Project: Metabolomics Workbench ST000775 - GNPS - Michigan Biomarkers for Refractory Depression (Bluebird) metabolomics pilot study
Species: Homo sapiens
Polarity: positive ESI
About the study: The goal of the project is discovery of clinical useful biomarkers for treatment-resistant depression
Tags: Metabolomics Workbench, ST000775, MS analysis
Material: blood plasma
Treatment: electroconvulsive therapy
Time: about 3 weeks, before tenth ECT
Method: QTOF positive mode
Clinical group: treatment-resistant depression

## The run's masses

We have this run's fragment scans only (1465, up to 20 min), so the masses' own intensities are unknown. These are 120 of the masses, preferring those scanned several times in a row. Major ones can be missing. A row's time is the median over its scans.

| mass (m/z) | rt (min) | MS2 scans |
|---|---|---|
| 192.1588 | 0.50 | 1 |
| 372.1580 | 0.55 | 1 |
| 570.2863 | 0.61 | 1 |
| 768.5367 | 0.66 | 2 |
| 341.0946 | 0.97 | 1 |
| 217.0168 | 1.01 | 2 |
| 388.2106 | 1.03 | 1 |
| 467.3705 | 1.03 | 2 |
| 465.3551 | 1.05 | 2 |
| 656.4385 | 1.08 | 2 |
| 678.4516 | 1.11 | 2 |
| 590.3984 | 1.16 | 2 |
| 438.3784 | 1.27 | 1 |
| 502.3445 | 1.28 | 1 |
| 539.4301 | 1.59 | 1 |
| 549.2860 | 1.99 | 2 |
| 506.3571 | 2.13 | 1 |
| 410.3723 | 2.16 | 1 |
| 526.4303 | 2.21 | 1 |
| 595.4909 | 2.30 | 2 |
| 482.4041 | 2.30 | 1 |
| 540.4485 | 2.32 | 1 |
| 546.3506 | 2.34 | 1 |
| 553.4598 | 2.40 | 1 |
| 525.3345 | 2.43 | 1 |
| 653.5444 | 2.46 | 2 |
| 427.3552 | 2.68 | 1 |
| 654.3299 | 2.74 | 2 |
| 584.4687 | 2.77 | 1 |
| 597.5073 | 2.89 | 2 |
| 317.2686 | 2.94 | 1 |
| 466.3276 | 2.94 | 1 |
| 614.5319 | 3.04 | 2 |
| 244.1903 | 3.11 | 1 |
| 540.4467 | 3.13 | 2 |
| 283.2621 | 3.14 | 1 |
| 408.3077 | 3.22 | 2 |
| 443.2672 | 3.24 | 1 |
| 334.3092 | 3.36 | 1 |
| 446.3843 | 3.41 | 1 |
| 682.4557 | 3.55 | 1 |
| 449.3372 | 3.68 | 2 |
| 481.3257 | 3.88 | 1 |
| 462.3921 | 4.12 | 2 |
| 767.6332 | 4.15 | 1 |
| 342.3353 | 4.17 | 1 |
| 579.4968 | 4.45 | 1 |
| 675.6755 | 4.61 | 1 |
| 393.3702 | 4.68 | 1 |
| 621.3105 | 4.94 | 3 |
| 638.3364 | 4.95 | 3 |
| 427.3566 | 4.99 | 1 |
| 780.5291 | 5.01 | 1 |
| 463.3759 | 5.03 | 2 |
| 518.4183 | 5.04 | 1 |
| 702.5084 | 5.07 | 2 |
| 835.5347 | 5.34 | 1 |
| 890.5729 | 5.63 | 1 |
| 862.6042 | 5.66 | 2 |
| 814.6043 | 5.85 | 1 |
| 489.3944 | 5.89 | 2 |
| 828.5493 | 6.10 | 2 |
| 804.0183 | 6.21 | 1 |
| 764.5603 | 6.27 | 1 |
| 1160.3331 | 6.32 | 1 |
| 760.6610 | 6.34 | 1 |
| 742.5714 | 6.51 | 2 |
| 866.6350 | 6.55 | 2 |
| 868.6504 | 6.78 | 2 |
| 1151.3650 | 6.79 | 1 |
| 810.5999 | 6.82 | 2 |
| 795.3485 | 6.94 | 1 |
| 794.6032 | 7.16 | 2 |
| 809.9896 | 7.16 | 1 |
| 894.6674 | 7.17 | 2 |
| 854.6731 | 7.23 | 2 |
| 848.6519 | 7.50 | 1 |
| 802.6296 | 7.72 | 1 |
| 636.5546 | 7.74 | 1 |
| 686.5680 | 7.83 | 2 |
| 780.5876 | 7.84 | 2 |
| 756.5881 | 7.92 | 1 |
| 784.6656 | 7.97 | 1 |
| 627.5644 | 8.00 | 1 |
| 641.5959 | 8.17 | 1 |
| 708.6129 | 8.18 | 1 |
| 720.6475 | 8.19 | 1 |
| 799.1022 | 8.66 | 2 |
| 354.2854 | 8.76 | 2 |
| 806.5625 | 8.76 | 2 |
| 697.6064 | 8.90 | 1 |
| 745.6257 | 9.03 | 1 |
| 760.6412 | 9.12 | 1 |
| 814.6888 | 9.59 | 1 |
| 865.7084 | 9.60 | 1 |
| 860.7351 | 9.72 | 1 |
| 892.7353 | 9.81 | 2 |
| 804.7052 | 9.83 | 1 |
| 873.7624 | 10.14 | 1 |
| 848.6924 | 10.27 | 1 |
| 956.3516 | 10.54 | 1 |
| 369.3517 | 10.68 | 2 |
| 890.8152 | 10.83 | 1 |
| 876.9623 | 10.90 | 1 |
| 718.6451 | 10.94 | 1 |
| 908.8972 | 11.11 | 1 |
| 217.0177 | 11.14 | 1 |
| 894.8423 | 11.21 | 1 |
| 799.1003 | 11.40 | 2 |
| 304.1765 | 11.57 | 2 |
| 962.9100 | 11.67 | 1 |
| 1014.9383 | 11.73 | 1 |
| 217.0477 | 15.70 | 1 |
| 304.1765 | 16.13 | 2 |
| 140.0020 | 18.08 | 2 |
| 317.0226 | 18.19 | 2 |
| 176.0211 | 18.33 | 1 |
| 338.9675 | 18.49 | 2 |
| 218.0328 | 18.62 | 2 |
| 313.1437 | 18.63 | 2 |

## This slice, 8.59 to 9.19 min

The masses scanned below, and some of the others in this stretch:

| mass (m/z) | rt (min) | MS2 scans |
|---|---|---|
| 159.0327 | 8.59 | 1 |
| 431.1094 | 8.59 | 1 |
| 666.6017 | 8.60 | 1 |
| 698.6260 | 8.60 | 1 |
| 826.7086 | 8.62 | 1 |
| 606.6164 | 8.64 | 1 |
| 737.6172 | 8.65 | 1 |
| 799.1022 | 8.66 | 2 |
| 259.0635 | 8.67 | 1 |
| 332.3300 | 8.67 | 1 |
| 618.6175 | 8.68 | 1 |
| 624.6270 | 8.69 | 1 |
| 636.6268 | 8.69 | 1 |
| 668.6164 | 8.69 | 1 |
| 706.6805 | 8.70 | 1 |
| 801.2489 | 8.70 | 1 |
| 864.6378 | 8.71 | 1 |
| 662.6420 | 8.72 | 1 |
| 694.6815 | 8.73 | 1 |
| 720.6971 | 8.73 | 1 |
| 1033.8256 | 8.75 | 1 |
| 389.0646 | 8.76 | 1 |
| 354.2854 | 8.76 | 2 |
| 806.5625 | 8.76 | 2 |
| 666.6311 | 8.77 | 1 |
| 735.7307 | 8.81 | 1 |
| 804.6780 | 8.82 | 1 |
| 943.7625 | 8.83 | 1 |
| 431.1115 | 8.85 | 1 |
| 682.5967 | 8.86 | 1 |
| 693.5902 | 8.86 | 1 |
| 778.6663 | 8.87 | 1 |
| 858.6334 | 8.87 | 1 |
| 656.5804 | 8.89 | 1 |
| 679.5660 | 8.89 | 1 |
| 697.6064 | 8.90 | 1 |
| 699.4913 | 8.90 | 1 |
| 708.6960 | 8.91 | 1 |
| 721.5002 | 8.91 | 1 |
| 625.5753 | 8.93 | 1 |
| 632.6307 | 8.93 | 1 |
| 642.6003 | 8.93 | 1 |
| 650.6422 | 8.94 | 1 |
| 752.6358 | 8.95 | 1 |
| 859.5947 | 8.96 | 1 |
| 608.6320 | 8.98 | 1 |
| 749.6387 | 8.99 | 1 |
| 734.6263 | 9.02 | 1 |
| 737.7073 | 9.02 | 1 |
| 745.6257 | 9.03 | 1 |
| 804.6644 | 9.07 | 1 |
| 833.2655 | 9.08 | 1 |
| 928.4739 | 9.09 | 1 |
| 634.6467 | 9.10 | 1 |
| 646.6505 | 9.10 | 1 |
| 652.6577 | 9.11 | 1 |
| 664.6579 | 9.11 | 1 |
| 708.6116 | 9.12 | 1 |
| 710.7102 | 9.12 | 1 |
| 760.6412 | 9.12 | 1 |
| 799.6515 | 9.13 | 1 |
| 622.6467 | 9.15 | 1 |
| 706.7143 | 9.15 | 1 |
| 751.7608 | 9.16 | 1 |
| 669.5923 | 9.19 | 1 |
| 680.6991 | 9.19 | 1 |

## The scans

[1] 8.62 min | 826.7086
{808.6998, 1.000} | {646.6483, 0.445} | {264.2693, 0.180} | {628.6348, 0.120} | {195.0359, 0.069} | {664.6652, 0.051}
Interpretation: Ion C49H96NO8+, likely [M+H]+ of C49H95NO8; structure open.
Annotated peaks:
- 808.6998: C49H94NO7+
- 664.6652: C43H86NO3+
- 646.6483: C43H84NO2+
- 264.2693: C18H34N+

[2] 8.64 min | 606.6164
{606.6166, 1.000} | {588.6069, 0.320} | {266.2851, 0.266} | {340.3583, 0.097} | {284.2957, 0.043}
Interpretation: The ion is C40H80NO2+.
Annotated peaks:
- 606.6166: precursor
- 588.6069: C40H78NO+
- 340.3583: C22H46NO+
- 284.2957: C18H38NO+
- 266.2851: C18H36N+

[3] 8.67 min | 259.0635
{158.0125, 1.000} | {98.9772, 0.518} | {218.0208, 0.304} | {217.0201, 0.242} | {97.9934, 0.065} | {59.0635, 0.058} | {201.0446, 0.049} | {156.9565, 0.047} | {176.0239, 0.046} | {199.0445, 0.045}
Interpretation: Probably not a sample metabolite as such: iron adduct ion, FeC13H17NO+.

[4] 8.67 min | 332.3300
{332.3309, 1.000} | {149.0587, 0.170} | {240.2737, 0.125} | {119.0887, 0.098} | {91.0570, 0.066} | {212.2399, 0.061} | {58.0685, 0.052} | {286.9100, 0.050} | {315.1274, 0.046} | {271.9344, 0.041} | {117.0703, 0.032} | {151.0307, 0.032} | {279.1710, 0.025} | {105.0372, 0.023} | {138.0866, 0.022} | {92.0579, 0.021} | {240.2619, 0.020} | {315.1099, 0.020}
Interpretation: Tentative composition C23H42N+. A better scan would help confirm this.

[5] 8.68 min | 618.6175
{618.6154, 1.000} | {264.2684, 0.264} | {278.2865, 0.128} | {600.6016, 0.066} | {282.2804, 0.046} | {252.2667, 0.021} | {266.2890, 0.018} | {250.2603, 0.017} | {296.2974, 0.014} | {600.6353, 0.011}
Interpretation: The ion is C41H80NO2+. A better scan would help confirm this.
Annotated peaks:
- 618.6154: precursor
- 296.2974: C19H38NO+
- 282.2804: C18H36NO+
- 278.2865: C19H36N+
- 264.2684: C18H34N+

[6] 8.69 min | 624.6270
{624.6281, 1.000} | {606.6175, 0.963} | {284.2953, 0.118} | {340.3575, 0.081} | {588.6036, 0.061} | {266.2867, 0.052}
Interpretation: Lipid Cer 40:0;O2 (C40H81NO3, [M+H]+), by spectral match.
Annotated peaks:
- 624.6281: precursor
- 606.6175: C40H80NO2+
- 340.3575: C22H46NO+
- 284.2953: C18H38NO+
- 266.2867: C18H36N+

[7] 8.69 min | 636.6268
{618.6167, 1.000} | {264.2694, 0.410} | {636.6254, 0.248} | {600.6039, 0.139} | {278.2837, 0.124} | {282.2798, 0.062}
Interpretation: ceramide; Cer 41:1;O2; C41H81NO3; [M+H]+.
Annotated peaks:
- 636.6254: precursor
- 618.6167: C41H80NO2+
- 282.2798: C18H36NO+
- 278.2837: C19H36N+
- 264.2694: C18H34N+

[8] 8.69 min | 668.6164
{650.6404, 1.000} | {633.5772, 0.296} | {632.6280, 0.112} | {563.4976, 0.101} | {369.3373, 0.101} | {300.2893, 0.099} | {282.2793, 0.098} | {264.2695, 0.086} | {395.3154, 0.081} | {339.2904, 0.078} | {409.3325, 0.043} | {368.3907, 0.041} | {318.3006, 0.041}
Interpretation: The ion is C41H82NO5+. A better scan would help confirm this.

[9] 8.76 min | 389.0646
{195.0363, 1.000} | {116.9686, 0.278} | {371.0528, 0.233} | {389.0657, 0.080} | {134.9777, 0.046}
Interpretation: Possibly a dimer of the ion at 195.0363. Candidate ion formulas, none certain: C14H17N2O9S+, score 0.20.

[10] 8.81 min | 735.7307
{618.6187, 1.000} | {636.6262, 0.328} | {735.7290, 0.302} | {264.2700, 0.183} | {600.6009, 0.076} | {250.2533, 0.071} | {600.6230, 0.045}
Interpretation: Tentatively the lipid Cer 47:2;O2 (C47H91NO3, [M+NH4]+).
Annotated peaks:
- 735.7290: precursor
- 636.6262: C41H82NO3+
- 618.6187: C41H80NO2+
- 264.2700: C18H34N+
- 250.2533: C17H32N+

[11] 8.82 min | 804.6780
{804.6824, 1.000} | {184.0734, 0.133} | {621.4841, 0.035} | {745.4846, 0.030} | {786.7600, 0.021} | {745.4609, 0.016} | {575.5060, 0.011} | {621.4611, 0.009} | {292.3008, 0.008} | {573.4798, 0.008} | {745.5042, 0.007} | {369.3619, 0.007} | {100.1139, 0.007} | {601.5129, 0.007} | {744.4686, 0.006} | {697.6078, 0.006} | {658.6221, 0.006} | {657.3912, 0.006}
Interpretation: ether phosphatidylcholine; PC O-38:0; C46H94NO7P; [M+H]+.
Annotated peaks:
- 804.6824: precursor
- 621.4841: C34H70O7P+
- 292.3008: C20H38N+
- 184.0734: C5H15NO4P+

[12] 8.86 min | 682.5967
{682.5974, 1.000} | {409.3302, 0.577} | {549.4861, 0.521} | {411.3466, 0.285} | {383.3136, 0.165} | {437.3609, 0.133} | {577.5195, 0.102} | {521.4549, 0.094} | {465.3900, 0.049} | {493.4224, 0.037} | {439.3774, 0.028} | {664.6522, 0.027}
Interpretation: triacylglycerol; TG 38:1; C41H76O6; [M+NH4]+.
Annotated peaks:
- 682.5974: precursor
- 577.5195: C37H69O4+
- 549.4861: C35H65O4+
- 521.4549: C33H61O4+
- 439.3774: C27H51O4+
- 437.3609: C27H49O4+
- 411.3466: C25H47O4+
- 409.3302: C25H45O4+

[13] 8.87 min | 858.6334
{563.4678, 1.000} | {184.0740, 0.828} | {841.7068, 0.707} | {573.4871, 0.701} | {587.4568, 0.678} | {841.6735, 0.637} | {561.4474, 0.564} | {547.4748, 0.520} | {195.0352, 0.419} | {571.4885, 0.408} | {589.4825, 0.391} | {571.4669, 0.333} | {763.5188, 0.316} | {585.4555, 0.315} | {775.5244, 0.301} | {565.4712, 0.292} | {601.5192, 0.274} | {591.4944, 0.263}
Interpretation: Formula only (level 4): ion C51H89NO7P+; adduct uncertain.
Annotated peaks:
- 601.5192: C39H69O4+
- 573.4871: C37H65O4+
- 547.4748: C35H63O4+
- 184.0740: C5H15NO4P+

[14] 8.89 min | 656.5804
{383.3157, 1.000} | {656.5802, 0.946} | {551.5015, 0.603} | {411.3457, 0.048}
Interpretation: Ion C39H78NO6+, likely [M+NH4]+ of C39H74O6; structure open.
Annotated peaks:
- 656.5802: precursor
- 551.5015: C35H67O4+
- 411.3457: C25H47O4+
- 383.3157: C23H43O4+

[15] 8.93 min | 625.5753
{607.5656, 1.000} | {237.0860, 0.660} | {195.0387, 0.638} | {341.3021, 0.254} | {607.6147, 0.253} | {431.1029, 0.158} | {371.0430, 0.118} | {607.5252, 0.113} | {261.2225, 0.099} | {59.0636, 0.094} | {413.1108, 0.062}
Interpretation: Tentative composition C39H77O5+.

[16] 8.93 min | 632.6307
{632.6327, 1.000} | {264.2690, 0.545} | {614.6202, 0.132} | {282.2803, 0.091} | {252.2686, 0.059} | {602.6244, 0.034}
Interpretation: The ion is C42H82NO2+.
Annotated peaks:
- 632.6327: precursor
- 602.6244: C41H80NO+
- 282.2803: C18H36NO+
- 264.2690: C18H34N+
- 252.2686: C17H34N+

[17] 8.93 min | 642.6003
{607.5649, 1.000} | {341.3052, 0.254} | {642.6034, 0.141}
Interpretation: DG 18:0_18:0, C39H76O5, [M+NH4]+; diacylglycerol by its class-specific fragments.
Annotated peaks:
- 642.6034: precursor
- 607.5649: C39H75O4+
- 341.3052: C21H41O3+

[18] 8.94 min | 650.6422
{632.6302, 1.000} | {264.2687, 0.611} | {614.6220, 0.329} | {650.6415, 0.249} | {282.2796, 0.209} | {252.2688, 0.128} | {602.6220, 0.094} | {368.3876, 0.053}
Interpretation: ceramide; Cer 18:1;O2/24:0; C42H83NO3; [M+H]+.
Annotated peaks:
- 650.6415: precursor
- 614.6220: C42H80NO+
- 602.6220: C41H80NO+
- 368.3876: C24H50NO+
- 282.2796: C18H36NO+
- 264.2687: C18H34N+
- 252.2688: C17H34N+

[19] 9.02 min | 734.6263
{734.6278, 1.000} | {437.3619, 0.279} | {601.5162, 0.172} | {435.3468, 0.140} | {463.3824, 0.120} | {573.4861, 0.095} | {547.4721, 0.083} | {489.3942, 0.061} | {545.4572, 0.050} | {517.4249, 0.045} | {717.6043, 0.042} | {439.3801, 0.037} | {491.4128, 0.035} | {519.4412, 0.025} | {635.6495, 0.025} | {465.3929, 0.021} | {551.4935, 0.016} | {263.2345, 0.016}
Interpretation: Level 3: TG 42:3 | C45H80O6 | [M+NH4]+.
Annotated peaks:
- 734.6278: precursor
- 717.6043: C45H81O6+
- 573.4861: C37H65O4+
- 547.4721: C35H63O4+
- 545.4572: C35H61O4+
- 519.4412: C33H59O4+
- 517.4249: C33H57O4+
- 491.4128: C31H55O4+
- 489.3942: C31H53O4+
- 465.3929: C29H53O4+
- 463.3824: C29H51O4+
- 439.3801: C27H51O4+
- 437.3619: C27H49O4+
- 435.3468: C27H47O4+

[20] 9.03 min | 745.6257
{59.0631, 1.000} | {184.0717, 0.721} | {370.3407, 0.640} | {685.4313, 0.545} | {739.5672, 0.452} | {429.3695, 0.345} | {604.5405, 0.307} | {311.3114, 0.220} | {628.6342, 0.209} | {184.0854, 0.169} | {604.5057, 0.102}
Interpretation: Tentative composition C42H86N2O6P+. A better scan would help confirm this.

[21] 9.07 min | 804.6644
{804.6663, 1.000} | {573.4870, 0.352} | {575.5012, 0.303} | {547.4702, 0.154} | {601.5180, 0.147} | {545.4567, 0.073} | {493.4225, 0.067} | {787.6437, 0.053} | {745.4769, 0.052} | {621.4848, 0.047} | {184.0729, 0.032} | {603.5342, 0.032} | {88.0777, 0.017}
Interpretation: Mass differences fit NH3 to 787.6437. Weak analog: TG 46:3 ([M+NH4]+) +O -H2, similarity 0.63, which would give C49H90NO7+.

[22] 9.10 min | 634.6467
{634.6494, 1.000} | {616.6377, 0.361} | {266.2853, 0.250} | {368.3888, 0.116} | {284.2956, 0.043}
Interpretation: The ion is C42H84NO2+.
Annotated peaks:
- 634.6494: precursor
- 616.6377: C42H82NO+
- 368.3888: C24H50NO+
- 284.2956: C18H38NO+
- 266.2853: C18H36N+

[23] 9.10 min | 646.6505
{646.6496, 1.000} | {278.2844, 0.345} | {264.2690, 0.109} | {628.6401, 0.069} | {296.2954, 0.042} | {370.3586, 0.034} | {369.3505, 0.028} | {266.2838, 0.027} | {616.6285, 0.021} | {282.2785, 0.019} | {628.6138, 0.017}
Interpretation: The ion is C43H84NO2+.
Annotated peaks:
- 646.6496: precursor
- 628.6401: C43H82NO+
- 296.2954: C19H38NO+
- 282.2785: C18H36NO+
- 278.2844: C19H36N+
- 266.2838: C18H36N+
- 264.2690: C18H34N+

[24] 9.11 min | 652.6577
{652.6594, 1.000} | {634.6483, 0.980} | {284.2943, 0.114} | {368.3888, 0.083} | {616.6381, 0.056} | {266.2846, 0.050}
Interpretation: C42H85NO3, seen as [M+H]+: Cer 42:0;O2.
Annotated peaks:
- 652.6594: precursor
- 634.6483: C42H84NO2+
- 616.6381: C42H82NO+
- 368.3888: C24H50NO+
- 284.2943: C18H38NO+
- 266.2846: C18H36N+

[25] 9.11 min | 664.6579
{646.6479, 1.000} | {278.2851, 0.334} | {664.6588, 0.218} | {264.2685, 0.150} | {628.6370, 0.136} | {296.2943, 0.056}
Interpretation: The ion is C43H86NO3+. Likely class: Sphingolipids.
Annotated peaks:
- 664.6588: precursor
- 646.6479: C43H84NO2+
- 628.6370: C43H82NO+
- 296.2943: C19H38NO+
- 278.2851: C19H36N+
- 264.2685: C18H34N+

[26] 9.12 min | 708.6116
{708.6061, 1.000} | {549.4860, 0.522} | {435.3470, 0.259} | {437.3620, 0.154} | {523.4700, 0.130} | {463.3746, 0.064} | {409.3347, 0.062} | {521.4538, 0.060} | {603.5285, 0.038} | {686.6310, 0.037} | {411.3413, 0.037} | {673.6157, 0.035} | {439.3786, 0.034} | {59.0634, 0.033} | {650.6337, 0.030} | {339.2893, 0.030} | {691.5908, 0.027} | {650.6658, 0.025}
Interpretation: triacylglycerol; TG 40:2; C43H78O6; [M+NH4]+. Only the total of carbons and double bonds is known.
Annotated peaks:
- 691.5908: C43H79O6+
- 549.4860: C35H65O4+
- 523.4700: C33H63O4+
- 439.3786: C27H51O4+
- 437.3620: C27H49O4+
- 435.3470: C27H47O4+
- 409.3347: C25H45O4+
- 339.2893: C21H39O3+

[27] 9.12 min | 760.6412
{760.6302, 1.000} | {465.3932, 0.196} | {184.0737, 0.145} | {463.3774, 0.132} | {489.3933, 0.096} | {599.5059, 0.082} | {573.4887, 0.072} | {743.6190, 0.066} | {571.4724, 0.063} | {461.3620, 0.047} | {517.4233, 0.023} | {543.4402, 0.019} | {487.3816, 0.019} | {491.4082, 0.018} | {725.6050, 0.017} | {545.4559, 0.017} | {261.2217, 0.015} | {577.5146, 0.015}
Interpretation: triacylglycerol; TG 44:4; C47H82O6; [M+NH4]+. Sum composition; the individual chains are not resolved.
Annotated peaks:
- 743.6190: C47H83O6+
- 725.6050: C47H81O5+
- 599.5059: C39H67O4+
- 573.4887: C37H65O4+
- 571.4724: C37H63O4+
- 545.4559: C35H61O4+
- 543.4402: C35H59O4+
- 517.4233: C33H57O4+
- 491.4082: C31H55O4+
- 489.3933: C31H53O4+
- 487.3816: C31H51O4+
- 465.3932: C29H53O4+
- 463.3774: C29H51O4+
- 461.3620: C29H49O4+
- 261.2217: C18H29O+

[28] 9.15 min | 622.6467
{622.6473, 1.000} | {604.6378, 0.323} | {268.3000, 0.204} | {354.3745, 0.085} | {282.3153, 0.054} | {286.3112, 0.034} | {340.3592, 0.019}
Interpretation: Ion C41H84NO2+, likely [M+H]+ of C41H83NO2; structure open.
Annotated peaks:
- 622.6473: precursor
- 604.6378: C41H82NO+
- 354.3745: C23H48NO+
- 340.3592: C22H46NO+
- 286.3112: C18H40NO+
- 282.3153: C19H40N+
- 268.3000: C18H38N+
Candidates for C41H83NO2 [M+H]+, with the chance of each:
- CCCCCCCCCCCCCCCCCCCCCCC(=O)NC(C)C(O)CCCCCCCCCCCCCCC (in silico): 19%
- something else: 81%

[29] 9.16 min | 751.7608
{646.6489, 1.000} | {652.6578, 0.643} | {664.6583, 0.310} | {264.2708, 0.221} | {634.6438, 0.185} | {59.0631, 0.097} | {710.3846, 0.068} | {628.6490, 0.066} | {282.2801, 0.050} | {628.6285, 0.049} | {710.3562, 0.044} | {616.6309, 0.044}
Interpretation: Candidate ion formulas, none certain: C48H99N2O3+, score 0.12.

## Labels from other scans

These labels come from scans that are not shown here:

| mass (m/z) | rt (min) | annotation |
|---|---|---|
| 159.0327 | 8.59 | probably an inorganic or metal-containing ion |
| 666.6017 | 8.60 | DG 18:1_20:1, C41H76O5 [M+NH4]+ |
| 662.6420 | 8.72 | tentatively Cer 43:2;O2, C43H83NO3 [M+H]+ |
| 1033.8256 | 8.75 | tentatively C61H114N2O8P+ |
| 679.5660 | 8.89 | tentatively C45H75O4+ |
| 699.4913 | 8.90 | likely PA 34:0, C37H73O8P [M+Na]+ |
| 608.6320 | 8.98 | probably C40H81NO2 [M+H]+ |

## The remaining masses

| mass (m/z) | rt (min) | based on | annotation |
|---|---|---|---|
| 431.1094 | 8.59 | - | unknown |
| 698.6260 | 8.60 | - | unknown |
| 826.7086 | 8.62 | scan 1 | probably C49H95NO8 [M+H]+ |
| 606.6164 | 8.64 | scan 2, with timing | probably [M+H-H2O]+ of the molecule that gives 624.6270 (putatively Cer 40:0;O2) |
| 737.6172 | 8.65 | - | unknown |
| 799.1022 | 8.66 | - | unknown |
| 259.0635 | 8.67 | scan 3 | probably an iron adduct ion |
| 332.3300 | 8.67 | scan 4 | tentatively C23H42N+ |
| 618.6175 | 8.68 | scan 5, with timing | probably [M+H-H2O]+ of the molecule that gives 636.6268 (Cer 41:1;O2) |
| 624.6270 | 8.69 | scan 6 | putatively Cer 40:0;O2, C40H81NO3 [M+H]+ |
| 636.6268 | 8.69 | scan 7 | Cer 41:1;O2, C41H81NO3 [M+H]+ |
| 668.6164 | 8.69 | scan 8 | probably C41H82NO5+ |
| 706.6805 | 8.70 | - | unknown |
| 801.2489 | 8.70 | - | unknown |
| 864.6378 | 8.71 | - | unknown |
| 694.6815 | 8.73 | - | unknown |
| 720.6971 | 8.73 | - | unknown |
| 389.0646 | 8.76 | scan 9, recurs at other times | unknown (perhaps background, or a peak's tail) |
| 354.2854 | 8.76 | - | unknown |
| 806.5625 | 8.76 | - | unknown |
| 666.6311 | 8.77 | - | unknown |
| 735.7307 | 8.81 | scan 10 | tentatively Cer 47:2;O2, C47H91NO3 [M+NH4]+ |
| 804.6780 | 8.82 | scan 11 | PC O-38:0, C46H94NO7P [M+H]+ |
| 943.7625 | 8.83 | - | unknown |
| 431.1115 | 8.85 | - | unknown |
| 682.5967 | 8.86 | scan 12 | TG 38:1, C41H76O6 [M+NH4]+ |
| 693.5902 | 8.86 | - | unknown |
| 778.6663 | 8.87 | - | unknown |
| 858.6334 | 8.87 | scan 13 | C51H89NO7P+ |
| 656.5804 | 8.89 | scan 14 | probably C39H74O6 [M+NH4]+ |
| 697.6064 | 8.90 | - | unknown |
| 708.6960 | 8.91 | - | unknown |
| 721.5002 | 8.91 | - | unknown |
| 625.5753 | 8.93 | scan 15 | tentatively C39H77O5+ |
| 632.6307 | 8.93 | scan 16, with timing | probably [M+H-H2O]+ of the molecule that gives 650.6422 (Cer 18:1;O2/24:0) |
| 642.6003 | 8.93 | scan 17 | DG 18:0_18:0, C39H76O5 [M+NH4]+ |
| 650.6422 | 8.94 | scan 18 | Cer 18:1;O2/24:0, C42H83NO3 [M+H]+ |
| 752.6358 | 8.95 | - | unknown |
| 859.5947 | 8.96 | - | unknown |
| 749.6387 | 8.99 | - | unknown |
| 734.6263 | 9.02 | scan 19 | TG 42:3, C45H80O6 [M+NH4]+ |
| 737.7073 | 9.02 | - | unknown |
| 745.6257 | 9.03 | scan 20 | tentatively C42H86N2O6P+ |
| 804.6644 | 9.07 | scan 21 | unknown |
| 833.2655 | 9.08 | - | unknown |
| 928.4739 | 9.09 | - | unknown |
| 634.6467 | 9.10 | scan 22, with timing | probably [M+H-H2O]+ of the molecule that gives 652.6577 (putatively Cer 42:0;O2) |
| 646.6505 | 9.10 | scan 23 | C43H84NO2+ |
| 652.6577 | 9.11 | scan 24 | putatively Cer 42:0;O2, C42H85NO3 [M+H]+ |
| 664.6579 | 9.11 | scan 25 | C43H86NO3+ |
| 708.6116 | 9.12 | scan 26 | TG 40:2, C43H78O6 [M+NH4]+ |
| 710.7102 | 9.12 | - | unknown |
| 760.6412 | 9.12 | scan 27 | TG 44:4, C47H82O6 [M+NH4]+ |
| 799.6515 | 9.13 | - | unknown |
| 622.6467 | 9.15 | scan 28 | probably C41H83NO2 [M+H]+ |
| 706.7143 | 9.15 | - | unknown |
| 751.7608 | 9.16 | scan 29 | unknown |
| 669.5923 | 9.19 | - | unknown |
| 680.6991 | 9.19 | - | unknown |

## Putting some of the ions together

- At 8.69 min, 2 masses probably come from one molecule, putatively Cer 40:0;O2 (C40H81NO3): 624.6270 [M+H]+ and 606.6164 [M+H-H2O]+.
- At 8.69 min, 2 masses probably come from one molecule, Cer 41:1;O2 (C41H81NO3): 636.6268 [M+H]+ and 618.6175 [M+H-H2O]+.
- At 8.94 min, 2 masses probably come from one molecule, Cer 18:1;O2/24:0 (C42H83NO3): 650.6422 [M+H]+ and 632.6307 [M+H-H2O]+.
- At 9.11 min, 2 masses probably come from one molecule, putatively Cer 42:0;O2 (C42H85NO3): 652.6577 [M+H]+ and 634.6467 [M+H-H2O]+.